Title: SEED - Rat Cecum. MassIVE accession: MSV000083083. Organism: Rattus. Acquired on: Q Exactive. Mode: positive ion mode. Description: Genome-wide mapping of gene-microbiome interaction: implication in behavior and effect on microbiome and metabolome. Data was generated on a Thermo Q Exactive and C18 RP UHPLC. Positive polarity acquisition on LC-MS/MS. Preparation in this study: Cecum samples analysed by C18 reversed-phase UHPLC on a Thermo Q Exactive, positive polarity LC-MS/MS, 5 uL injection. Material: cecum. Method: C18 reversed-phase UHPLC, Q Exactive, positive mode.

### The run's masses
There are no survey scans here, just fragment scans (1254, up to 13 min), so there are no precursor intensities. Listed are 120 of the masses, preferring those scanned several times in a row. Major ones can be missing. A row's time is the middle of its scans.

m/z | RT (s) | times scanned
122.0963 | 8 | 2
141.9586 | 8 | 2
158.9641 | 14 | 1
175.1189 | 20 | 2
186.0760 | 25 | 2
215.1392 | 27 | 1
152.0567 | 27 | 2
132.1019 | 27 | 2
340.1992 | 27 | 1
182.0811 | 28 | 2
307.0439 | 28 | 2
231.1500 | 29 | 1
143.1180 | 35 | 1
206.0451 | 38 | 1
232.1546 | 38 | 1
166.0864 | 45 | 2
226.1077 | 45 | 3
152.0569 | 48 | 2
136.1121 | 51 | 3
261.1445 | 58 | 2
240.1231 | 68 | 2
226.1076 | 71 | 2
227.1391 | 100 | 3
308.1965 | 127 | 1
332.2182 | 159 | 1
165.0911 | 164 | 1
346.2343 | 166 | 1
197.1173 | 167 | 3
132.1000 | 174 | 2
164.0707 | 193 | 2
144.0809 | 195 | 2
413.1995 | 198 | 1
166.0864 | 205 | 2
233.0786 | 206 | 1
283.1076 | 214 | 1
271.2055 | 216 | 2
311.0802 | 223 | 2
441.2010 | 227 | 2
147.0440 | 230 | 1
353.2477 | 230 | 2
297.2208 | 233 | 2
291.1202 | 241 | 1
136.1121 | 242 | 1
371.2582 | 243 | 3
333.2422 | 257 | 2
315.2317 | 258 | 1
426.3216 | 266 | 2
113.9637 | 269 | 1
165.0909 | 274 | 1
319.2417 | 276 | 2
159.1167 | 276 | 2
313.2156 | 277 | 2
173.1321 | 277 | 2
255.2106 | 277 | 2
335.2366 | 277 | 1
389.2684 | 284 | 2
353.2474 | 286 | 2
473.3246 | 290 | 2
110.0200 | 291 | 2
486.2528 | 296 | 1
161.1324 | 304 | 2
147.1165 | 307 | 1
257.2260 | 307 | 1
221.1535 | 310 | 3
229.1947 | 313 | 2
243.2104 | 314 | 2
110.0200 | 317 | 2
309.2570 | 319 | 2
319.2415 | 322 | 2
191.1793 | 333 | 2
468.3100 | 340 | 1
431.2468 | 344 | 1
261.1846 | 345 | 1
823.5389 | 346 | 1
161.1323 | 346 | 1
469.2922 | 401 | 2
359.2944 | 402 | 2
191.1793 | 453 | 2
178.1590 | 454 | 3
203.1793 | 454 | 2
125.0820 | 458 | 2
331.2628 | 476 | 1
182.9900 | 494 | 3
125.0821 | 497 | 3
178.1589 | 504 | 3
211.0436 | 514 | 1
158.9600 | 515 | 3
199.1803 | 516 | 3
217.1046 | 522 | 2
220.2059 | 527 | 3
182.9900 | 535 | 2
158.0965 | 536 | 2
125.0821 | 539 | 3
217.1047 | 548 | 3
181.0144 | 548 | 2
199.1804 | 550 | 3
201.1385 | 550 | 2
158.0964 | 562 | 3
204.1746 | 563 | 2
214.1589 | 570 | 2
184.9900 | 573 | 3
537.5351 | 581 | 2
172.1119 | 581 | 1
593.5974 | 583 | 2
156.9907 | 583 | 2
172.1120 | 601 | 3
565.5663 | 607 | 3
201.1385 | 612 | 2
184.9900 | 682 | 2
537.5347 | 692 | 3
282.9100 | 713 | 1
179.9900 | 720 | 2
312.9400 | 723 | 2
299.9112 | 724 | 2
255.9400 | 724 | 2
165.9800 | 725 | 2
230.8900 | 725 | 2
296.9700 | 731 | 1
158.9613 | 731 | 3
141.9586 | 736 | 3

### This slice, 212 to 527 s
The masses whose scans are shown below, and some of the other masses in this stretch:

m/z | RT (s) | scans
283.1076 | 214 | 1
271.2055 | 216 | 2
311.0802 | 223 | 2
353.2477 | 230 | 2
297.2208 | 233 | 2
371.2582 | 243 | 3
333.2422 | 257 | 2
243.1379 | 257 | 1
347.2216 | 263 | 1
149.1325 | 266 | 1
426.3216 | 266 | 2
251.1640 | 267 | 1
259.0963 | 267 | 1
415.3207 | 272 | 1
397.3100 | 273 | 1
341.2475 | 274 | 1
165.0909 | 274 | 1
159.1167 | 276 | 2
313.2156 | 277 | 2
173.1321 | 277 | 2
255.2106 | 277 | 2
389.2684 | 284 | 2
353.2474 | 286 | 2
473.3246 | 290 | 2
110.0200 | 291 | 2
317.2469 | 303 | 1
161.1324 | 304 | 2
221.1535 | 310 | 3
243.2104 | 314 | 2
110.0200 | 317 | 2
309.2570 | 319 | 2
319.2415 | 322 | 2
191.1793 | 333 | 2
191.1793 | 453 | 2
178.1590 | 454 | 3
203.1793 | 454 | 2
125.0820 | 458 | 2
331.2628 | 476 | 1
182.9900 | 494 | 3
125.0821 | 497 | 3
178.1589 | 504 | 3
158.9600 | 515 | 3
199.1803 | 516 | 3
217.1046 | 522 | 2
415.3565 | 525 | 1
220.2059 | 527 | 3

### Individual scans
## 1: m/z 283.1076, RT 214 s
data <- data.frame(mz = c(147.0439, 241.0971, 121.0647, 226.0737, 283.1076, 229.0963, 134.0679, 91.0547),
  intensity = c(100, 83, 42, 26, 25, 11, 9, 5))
Best ion formula, uncertain: C16H15N2O3+. This ion alone may not settle the call. Estimated probability 0.70.
Fragment ions: 91.0547: C7H7+; 121.0647: C8H9O+; 147.0439: C9H7O2+; 226.0737: C13H10N2O2+•; 229.0963: C13H13N2O2+ loss of C3H2O; 241.0971: C14H13N2O2+ loss of C2H2O; 283.1076: precursor

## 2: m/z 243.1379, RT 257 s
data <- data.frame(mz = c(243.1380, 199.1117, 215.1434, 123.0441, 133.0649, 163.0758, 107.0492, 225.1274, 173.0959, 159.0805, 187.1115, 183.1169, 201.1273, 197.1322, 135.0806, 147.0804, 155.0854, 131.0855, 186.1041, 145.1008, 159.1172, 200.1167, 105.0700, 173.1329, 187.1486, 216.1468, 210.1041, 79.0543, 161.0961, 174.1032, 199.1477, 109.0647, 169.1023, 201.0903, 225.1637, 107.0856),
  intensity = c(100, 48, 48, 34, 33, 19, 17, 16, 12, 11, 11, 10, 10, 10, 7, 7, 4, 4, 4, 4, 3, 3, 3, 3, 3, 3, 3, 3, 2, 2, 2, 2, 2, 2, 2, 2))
Ion formula C16H19O2+; adduct and structure open. Estimated probability 1.00.
Fragment ions: 79.0543: C6H7+; 105.0700: C8H9+; 107.0492: C7H7O+; 109.0647: C7H9O+; 123.0441: C7H7O2+; 131.0855: C10H11+; 133.0649: C9H9O+; 135.0806: C9H11O+; 145.1008: C11H13+ loss of C5H6O2; 147.0804: C10H11O+ loss of C6H8O; 155.0854: C12H11+ loss of C4H8O2; 159.0805: C11H11O+ loss of C5H8O; 159.1172: C12H15+ loss of C4H4O2; 161.0961: C11H13O+ loss of C5H6O; 163.0758: C10H11O2+ loss of C6H8; 173.0959: C12H13O+ loss of C4H6O; 173.1329: C13H17+ loss of C3H2O2; 183.1169: C14H15+ loss of C2H4O2; 187.1115: C13H15O+ loss of C3H4O; 187.1486: C14H19+ loss of C2O2; 197.1322: C15H17+ loss of CH2O2; 199.1117: C14H15O+ loss of C2H4O; 199.1477: C15H19+ loss of CO2; 201.0903: C13H13O2+ loss of C3H6; 201.1273: C14H17O+ loss of C2H2O; 215.1434: C15H19O+ loss of CO; 225.1274: C16H17O+ loss of H2O; 243.1380: precursor

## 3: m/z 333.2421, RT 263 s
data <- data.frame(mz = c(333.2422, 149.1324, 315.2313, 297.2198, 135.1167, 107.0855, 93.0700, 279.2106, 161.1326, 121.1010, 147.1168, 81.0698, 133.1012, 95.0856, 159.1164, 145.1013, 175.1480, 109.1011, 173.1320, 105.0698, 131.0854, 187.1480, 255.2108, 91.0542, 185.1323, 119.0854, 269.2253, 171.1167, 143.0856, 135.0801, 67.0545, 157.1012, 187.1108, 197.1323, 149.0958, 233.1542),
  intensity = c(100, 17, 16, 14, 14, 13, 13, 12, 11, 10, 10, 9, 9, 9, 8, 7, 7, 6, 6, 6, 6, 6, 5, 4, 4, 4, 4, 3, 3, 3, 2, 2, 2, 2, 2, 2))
Ion C21H33O3+, likely [M+H]+ of C21H32O3; structure open. Estimated probability 0.93. Class: Steroids and steroid derivatives.
Chance of each structure for C21H32O3 [M+H]+: CC12CCC3C(CCC4CC(O)CCC43C)C1CC=C2C(=O)CO (in silico) (0.10); Alfaxalone, CC(=O)C1CCC2C3CCC4CC(O)CCC4(C)C3C(=O)CC12C (0.07); CC(=O)C1=CC(O)C2C3CCC4CC(O)CCC4(C)C3CCC12C (0.06); CC(=O)C1CC2C3CCC4CC(O)CCC4(C)C3CCC2(C)C1=O (0.04); CC(=O)C12OC1CC1C3CCC4CC(O)CCC4(C)C3CCC12C (0.03); none of these (0.70)
Fragment ions: 67.0545: C5H7+; 81.0698: C6H9+; 91.0542: C7H7+; 93.0700: C7H9+; 95.0856: C7H11+; 105.0698: C8H9+; 107.0855: C8H11+; 109.1011: C8H13+; 119.0854: C9H11+; 121.1010: C9H13+; 131.0854: C10H11+; 133.1012: C10H13+; 135.0801: C9H11O+; 135.1167: C10H15+; 143.0856: C11H11+; 145.1013: C11H13+; 147.1168: C11H15+; 149.0958: C10H13O+; 149.1324: C11H17+; 157.1012: C12H13+; 159.1164: C12H15+; 161.1326: C12H17+; 171.1167: C13H15+; 173.1320: C13H17+; 175.1480: C13H19+; 185.1323: C14H17+; 187.1108: C13H15O+; 187.1480: C14H19+; 233.1542: C15H21O2+; 255.2108: C19H27+ loss of C2H6O3; 269.2253: C20H29+ loss of CH2O2 + H2O; 279.2106: C21H27+ loss of 3 H2O; 315.2313: C21H31O2+ loss of H2O; 333.2422: precursor

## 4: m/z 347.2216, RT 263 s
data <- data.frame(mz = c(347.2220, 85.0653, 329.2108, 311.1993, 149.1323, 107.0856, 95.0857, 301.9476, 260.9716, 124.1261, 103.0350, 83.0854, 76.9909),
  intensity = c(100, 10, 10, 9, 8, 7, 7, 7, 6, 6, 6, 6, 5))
Ion formula C21H31O4+; adduct and structure open. Estimated probability 0.99.
Fragment ions: 83.0854: C6H11+; 85.0653: C5H9O+; 95.0857: C7H11+; 107.0856: C8H11+; 149.1323: C11H17+; 311.1993: C21H27O2+ loss of 2 H2O; 329.2108: C21H29O3+ loss of H2O; 347.2220: precursor

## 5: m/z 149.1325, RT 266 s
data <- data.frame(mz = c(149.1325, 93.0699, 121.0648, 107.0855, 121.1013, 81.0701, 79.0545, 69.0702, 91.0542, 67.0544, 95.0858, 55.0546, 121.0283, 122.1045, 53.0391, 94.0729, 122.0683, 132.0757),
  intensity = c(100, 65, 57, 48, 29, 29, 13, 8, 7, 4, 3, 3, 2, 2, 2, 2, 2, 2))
Ion formula C11H17+; adduct and structure open. Estimated probability 1.00.
Fragment ions: 67.0544: C5H7+ loss of C6H10; 69.0702: C5H9+ loss of C6H8; 79.0545: C6H7+ loss of C5H10; 81.0701: C6H9+ loss of C5H8; 91.0542: C7H7+ loss of C4H10; 93.0699: C7H9+ loss of C4H8; 95.0858: C7H11+ loss of C4H6; 107.0855: C8H11+ loss of C3H6; 121.1013: C9H13+ loss of C2H4; 149.1325: precursor

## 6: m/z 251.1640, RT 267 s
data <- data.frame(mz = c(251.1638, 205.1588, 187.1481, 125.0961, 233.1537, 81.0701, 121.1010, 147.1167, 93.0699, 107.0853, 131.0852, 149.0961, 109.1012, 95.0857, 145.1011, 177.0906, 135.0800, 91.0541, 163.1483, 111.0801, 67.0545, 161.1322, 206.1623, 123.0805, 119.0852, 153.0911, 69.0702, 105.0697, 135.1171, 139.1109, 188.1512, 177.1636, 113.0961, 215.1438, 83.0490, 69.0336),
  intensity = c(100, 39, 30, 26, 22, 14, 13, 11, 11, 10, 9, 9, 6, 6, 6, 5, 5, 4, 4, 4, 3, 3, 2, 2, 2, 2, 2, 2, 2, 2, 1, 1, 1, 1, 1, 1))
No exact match. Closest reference: Damsin, C=C1C(=O)OC2C1CCC(C)C1CCC(=O)C12C ([M+H]+ 249.1485), shifted by +2.0157 (+H2). Ion C15H23O3+, neutral C15H22O3. Most simply two more hydrogens (a reduced form), position undetermined. The link is tentative.
Fragment ions: 67.0545: C5H7+; 69.0702: C5H9+; 81.0701: C6H9+; 91.0541: C7H7+; 93.0699: C7H9+; 95.0857: C7H11+; 105.0697: C8H9+; 107.0853: C8H11+; 109.1012: C8H13+; 111.0801: C7H11O+; 119.0852: C9H11+; 121.1010: C9H13+; 123.0805: C8H11O+; 125.0961: C8H13O+; 131.0852: C10H11+; 135.0800: C9H11O+; 135.1171: C10H15+; 139.1109: C9H15O+; 145.1011: C11H13+; 147.1167: C11H15+; 149.0961: C10H13O+; 161.1322: C12H17+ loss of C3H6O3; 163.1483: C12H19+ loss of C3H4O3; 177.0906: C11H13O2+ loss of C4H10O; 177.1636: C13H21+ loss of C2H2O3; 187.1481: C14H19+ loss of CH2O2 + H2O; 205.1588: C14H21O+ loss of CH2O2; 215.1438: C15H19O+ loss of 2 H2O; 233.1537: C15H21O2+ loss of H2O; 251.1638: precursor

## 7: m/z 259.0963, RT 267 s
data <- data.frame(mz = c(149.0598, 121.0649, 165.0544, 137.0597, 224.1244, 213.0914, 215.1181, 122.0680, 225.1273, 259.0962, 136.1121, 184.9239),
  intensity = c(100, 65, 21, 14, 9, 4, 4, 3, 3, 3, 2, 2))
Ion formula C15H15O4+; adduct and structure open. Estimated probability 1.00. Class: Stilbenes.
Fragment ions: 121.0649: C8H9O+; 137.0597: C8H9O2+; 149.0598: C9H9O2+; 165.0544: C9H9O3+ loss of C6H6O; 213.0914: C14H13O2+ loss of CH2O2; 259.0962: precursor

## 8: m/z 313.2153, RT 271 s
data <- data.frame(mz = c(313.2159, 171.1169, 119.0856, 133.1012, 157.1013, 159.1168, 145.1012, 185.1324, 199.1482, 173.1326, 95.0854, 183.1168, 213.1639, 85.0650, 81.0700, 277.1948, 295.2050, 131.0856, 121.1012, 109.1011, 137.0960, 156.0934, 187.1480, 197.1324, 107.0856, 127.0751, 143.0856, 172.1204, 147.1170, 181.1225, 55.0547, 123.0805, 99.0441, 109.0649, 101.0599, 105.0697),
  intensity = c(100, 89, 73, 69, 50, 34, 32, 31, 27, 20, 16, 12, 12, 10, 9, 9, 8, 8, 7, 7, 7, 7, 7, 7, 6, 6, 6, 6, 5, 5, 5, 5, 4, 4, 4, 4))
Best ion formula, uncertain: C21H29O2+. Estimated probability 0.81.
Fragment ions: 55.0547: C4H7+; 81.0700: C6H9+; 85.0650: C5H9O+; 95.0854: C7H11+; 99.0441: C5H7O2+; 101.0599: C5H9O2+; 105.0697: C8H9+; 107.0856: C8H11+; 109.0649: C7H9O+; 109.1011: C8H13+; 119.0856: C9H11+; 121.1012: C9H13+; 123.0805: C8H11O+; 127.0751: C7H11O2+; 131.0856: C10H11+; 133.1012: C10H13+; 137.0960: C9H13O+; 143.0856: C11H11+; 145.1012: C11H13+; 147.1170: C11H15+; 157.1013: C12H13+; 159.1168: C12H15+; 171.1169: C13H15+; 173.1326: C13H17+; 181.1225: C11H17O2+; 183.1168: C14H15+; 185.1324: C14H17+; 187.1480: C14H19+; 197.1324: C15H17+; 199.1482: C15H19+; 213.1639: C16H21+; 277.1948: C21H25+ loss of 2 H2O; 295.2050: C21H27O+ loss of H2O; 313.2159: precursor

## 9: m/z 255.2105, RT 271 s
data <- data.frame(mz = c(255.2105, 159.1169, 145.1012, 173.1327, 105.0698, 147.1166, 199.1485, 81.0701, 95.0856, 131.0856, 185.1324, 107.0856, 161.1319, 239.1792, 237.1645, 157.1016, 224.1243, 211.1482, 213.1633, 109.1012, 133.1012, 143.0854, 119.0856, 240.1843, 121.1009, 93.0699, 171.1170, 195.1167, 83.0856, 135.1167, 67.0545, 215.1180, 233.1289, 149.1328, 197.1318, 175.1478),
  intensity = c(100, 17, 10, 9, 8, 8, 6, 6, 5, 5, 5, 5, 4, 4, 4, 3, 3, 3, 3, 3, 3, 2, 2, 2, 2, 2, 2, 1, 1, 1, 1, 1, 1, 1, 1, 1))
Ion formula C19H27+; adduct and structure open. Estimated probability 1.00. Class: Steroids and steroid derivatives.
Chance of each structure for C19H30O2 [M+H-2H2O]+: CC12C=CCC1C1C(O)CC3CC(O)CCC3(C)C1CC2 (0.10); none of these (0.90)
Fragment ions: 67.0545: C5H7+; 81.0701: C6H9+; 83.0856: C6H11+; 93.0699: C7H9+; 95.0856: C7H11+; 105.0698: C8H9+; 107.0856: C8H11+; 109.1012: C8H13+; 119.0856: C9H11+; 121.1009: C9H13+; 131.0856: C10H11+; 133.1012: C10H13+; 135.1167: C10H15+; 143.0854: C11H11+; 145.1012: C11H13+; 147.1166: C11H15+; 149.1328: C11H17+; 157.1016: C12H13+ loss of C7H14; 159.1169: C12H15+ loss of C7H12; 161.1319: C12H17+ loss of C7H10; 171.1170: C13H15+ loss of C6H12; 173.1327: C13H17+ loss of C6H10; 175.1478: C13H19+ loss of C6H8; 185.1324: C14H17+ loss of C5H10; 197.1318: C15H17+ loss of C4H10; 199.1485: C15H19+ loss of C4H8; 211.1482: C16H19+ loss of C3H8; 213.1633: C16H21+ loss of C3H6; 239.1792: C18H23+ loss of CH4; 255.2105: precursor

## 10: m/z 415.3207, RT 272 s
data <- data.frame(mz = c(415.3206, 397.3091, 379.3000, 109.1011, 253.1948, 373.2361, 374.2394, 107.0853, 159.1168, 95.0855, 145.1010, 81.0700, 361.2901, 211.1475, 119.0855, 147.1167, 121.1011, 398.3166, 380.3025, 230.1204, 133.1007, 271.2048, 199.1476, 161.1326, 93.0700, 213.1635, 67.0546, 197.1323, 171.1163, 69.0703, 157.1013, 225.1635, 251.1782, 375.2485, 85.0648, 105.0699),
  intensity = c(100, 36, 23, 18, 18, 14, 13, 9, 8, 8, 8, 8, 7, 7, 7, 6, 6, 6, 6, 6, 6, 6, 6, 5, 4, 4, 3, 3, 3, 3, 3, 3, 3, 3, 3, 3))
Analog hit: 5beta-Bufol | CC(CCCC(C)(O)CO)C1CCC2C3C(O)CC4CC(O)CCC4(C)C3CC(O)C12C | [M+H-2H2O]+ | delta -2.0157 | -H2. That gives C27H43O3+. Treat the relationship as a lead only.
Fragment ions: 93.0700: C7H9+; 95.0855: C7H11+; 105.0699: C8H9+; 107.0853: C8H11+; 109.1011: C8H13+; 119.0855: C9H11+; 121.1011: C9H13+; 133.1007: C10H13+; 145.1010: C11H13+; 147.1167: C11H15+; 157.1013: C12H13+; 159.1168: C12H15+; 161.1326: C12H17+; 171.1163: C13H15+; 197.1323: C15H17+; 199.1476: C15H19+; 211.1475: C16H19+; 213.1635: C16H21+; 225.1635: C17H21+; 253.1948: C19H25+; 271.2048: C19H27O+; 361.2901: C27H37+ loss of 3 H2O; 379.3000: C27H39O+ loss of 2 H2O; 397.3091: C27H41O2+ loss of H2O; 398.3166: C27H42O2+•; 415.3206: precursor

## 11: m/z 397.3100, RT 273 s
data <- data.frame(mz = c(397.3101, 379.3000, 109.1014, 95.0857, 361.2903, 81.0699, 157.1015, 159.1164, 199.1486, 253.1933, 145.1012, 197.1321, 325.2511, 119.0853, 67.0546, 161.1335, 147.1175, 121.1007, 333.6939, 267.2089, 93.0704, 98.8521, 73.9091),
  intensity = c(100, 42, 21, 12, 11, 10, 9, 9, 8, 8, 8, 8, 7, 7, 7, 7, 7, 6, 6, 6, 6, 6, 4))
Ion formula C27H41O2+; adduct and structure open. Estimated probability 1.00.
Fragment ions: 67.0546: C5H7+; 81.0699: C6H9+; 93.0704: C7H9+; 95.0857: C7H11+; 109.1014: C8H13+; 119.0853: C9H11+; 121.1007: C9H13+; 145.1012: C11H13+; 147.1175: C11H15+; 157.1015: C12H13+; 159.1164: C12H15+; 197.1321: C15H17+; 199.1486: C15H19+; 379.3000: C27H39O+ loss of H2O; 397.3101: precursor

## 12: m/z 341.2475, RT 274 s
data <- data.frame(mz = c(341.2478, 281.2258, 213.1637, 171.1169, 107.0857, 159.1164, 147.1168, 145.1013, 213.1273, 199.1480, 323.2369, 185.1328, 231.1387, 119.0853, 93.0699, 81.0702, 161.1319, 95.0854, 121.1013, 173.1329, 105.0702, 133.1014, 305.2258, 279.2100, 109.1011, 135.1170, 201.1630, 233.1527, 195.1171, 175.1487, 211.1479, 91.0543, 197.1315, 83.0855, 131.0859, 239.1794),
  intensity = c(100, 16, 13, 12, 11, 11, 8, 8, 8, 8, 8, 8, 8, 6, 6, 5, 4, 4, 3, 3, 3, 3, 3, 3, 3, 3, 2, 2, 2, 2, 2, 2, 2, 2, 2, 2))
Ion C23H33O2+, likely [M+H-2H2O]+ of C23H36O4; structure open. Estimated probability 0.84.
Chance of each structure for C23H36O4 [M+H-2H2O]+: CC(CC(=O)O)C1CCC2C3C=CC4CC(O)CCC4(C)C3CC(O)C12C (0.08); CC(CC(=O)O)C1C=CC2C3C(O)CC4CC(O)CCC4(C)C3CCC12C (in silico) (0.03); none of these (0.89)
Fragment ions: 81.0702: C6H9+; 83.0855: C6H11+; 91.0543: C7H7+; 93.0699: C7H9+; 95.0854: C7H11+; 105.0702: C8H9+; 107.0857: C8H11+; 109.1011: C8H13+; 119.0853: C9H11+; 121.1013: C9H13+; 131.0859: C10H11+; 133.1014: C10H13+; 135.1170: C10H15+; 145.1013: C11H13+; 147.1168: C11H15+; 159.1164: C12H15+; 161.1319: C12H17+; 171.1169: C13H15+; 173.1329: C13H17+; 175.1487: C13H19+; 185.1328: C14H17+; 195.1171: C15H15+; 197.1315: C15H17+; 199.1480: C15H19+; 201.1630: C15H21+; 211.1479: C16H19+; 213.1273: C15H17O+; 213.1637: C16H21+; 231.1387: C15H19O2+; 233.1527: C15H21O2+; 239.1794: C18H23+; 279.2100: C21H27+ loss of C2H6O2; 281.2258: C21H29+ loss of C2H4O2; 305.2258: C23H29+ loss of 2 H2O; 323.2369: C23H31O+ loss of H2O; 341.2478: precursor

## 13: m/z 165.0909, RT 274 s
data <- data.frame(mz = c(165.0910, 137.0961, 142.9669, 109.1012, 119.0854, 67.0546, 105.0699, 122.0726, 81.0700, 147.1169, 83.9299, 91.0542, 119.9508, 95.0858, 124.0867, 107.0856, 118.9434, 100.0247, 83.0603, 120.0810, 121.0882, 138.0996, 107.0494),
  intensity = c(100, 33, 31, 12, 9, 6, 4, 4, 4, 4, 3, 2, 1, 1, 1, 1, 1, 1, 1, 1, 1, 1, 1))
Ion formula C10H13O2+; adduct and structure open. May be an in-source fragment. Estimated probability 1.00.
Fragment ions: 67.0546: C5H7+ loss of C5H6O2; 81.0700: C6H9+ loss of C4H4O2; 91.0542: C7H7+ loss of C3H6O2; 105.0699: C8H9+ loss of C2H4O2; 109.1012: C8H13+ loss of C2O2; 119.0854: C9H11+ loss of CH2O2; 122.0726: C8H10O+•; 137.0961: C9H13O+ loss of CO; 165.0910: precursor

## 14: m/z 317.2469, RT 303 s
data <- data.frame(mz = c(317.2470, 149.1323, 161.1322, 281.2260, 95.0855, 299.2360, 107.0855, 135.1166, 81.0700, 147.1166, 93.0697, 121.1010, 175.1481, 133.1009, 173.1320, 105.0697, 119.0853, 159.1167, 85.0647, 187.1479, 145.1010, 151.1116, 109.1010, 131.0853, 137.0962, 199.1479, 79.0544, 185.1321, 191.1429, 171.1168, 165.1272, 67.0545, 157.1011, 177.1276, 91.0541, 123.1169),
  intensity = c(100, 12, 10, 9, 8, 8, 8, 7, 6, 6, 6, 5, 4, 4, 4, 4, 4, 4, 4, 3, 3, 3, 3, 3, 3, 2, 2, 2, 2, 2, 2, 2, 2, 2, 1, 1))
Ion formula C21H33O2+; adduct and structure open. Estimated probability 1.00. Class: Steroids and steroid derivatives.
Chance of each structure for C21H32O2 [M+H]+: CC(=O)C1=CCC2C3CCC4CC(O)CCC4(C)C3CCC12C (0.23); CC(=O)C1CC(=O)C2C3CCC4CCCCC4(C)C3CCC12C (0.03); none of these (0.74)
Fragment ions: 67.0545: C5H7+; 79.0544: C6H7+; 81.0700: C6H9+; 85.0647: C5H9O+; 91.0541: C7H7+; 93.0697: C7H9+; 95.0855: C7H11+; 105.0697: C8H9+; 107.0855: C8H11+; 109.1010: C8H13+; 119.0853: C9H11+; 121.1010: C9H13+; 123.1169: C9H15+; 131.0853: C10H11+; 133.1009: C10H13+; 135.1166: C10H15+; 137.0962: C9H13O+; 145.1010: C11H13+; 147.1166: C11H15+; 149.1323: C11H17+; 151.1116: C10H15O+; 157.1011: C12H13+; 159.1167: C12H15+; 161.1322: C12H17+; 165.1272: C11H17O+; 171.1168: C13H15+; 173.1320: C13H17+; 175.1481: C13H19+; 177.1276: C12H17O+; 185.1321: C14H17+; 187.1479: C14H19+; 191.1429: C13H19O+; 199.1479: C15H19+; 281.2260: C21H29+ loss of 2 H2O; 299.2360: C21H31O+ loss of H2O; 317.2470: precursor

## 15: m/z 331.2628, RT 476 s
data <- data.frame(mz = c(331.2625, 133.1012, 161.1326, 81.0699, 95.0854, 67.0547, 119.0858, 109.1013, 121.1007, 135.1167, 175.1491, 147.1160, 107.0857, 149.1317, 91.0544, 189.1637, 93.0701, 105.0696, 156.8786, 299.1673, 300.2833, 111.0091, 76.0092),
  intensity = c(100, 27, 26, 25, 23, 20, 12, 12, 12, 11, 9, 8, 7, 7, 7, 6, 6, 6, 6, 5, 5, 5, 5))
Ion formula C22H35O2+; adduct and structure open. Estimated probability 1.00. Class: Fatty Acyls.
Fragment ions: 67.0547: C5H7+; 81.0699: C6H9+; 91.0544: C7H7+; 93.0701: C7H9+; 95.0854: C7H11+; 105.0696: C8H9+; 107.0857: C8H11+; 109.1013: C8H13+; 119.0858: C9H11+; 121.1007: C9H13+; 133.1012: C10H13+; 135.1167: C10H15+; 147.1160: C11H15+; 149.1317: C11H17+; 161.1326: C12H17+; 189.1637: C14H21+; 331.2625: precursor

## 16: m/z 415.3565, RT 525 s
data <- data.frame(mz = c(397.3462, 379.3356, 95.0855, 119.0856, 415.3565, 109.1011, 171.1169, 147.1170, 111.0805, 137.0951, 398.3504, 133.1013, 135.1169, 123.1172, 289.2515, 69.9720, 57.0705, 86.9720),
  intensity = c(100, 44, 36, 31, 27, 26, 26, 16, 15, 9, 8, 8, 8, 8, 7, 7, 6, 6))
Ion formula C28H47O2+; adduct and structure open. Estimated probability 1.00.
Fragment ions: 57.0705: C4H9+; 95.0855: C7H11+; 109.1011: C8H13+; 111.0805: C7H11O+; 119.0856: C9H11+; 123.1172: C9H15+; 133.1013: C10H13+; 135.1169: C10H15+; 137.0951: C9H13O+; 147.1170: C11H15+; 171.1169: C13H15+; 289.2515: C20H33O+; 379.3356: C28H43+ loss of 2 H2O; 397.3462: C28H45O+ loss of H2O; 415.3565: precursor

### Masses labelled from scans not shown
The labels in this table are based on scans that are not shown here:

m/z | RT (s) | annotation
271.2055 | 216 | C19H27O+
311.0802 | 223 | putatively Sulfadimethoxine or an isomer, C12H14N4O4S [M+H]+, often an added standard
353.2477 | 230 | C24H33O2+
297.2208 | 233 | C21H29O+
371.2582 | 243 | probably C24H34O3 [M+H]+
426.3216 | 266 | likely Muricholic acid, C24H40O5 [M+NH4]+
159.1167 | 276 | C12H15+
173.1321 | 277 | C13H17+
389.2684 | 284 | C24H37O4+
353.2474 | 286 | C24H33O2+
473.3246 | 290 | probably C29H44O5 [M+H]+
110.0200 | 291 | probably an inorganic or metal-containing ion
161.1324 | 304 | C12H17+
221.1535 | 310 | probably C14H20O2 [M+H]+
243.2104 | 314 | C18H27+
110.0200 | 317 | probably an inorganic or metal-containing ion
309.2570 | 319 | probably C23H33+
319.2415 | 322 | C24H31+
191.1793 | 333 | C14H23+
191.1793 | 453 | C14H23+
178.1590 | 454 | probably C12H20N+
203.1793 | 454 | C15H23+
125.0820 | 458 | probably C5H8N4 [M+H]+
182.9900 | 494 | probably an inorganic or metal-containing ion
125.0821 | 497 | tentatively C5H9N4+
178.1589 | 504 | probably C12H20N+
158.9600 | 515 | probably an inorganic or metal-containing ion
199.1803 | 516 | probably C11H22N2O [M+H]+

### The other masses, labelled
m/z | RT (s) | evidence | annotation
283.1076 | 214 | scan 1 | tentatively C16H15N2O3+
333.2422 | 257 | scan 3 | probably C21H32O3 [M+H]+
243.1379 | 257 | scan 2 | C16H19O2+
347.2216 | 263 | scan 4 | C21H31O4+
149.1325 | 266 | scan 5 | C11H17+
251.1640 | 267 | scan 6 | probably C15H22O3 [M+H]+
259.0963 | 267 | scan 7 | C15H15O4+
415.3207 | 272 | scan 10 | C27H43O3+
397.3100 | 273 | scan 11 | C27H41O2+
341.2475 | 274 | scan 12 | probably C23H36O4 [M+H-2H2O]+
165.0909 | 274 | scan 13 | C10H13O2+
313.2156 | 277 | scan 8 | tentatively C21H29O2+
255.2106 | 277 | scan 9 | C19H27+
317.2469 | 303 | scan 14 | C21H33O2+
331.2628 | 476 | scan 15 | C22H35O2+
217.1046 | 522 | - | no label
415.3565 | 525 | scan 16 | C28H47O2+
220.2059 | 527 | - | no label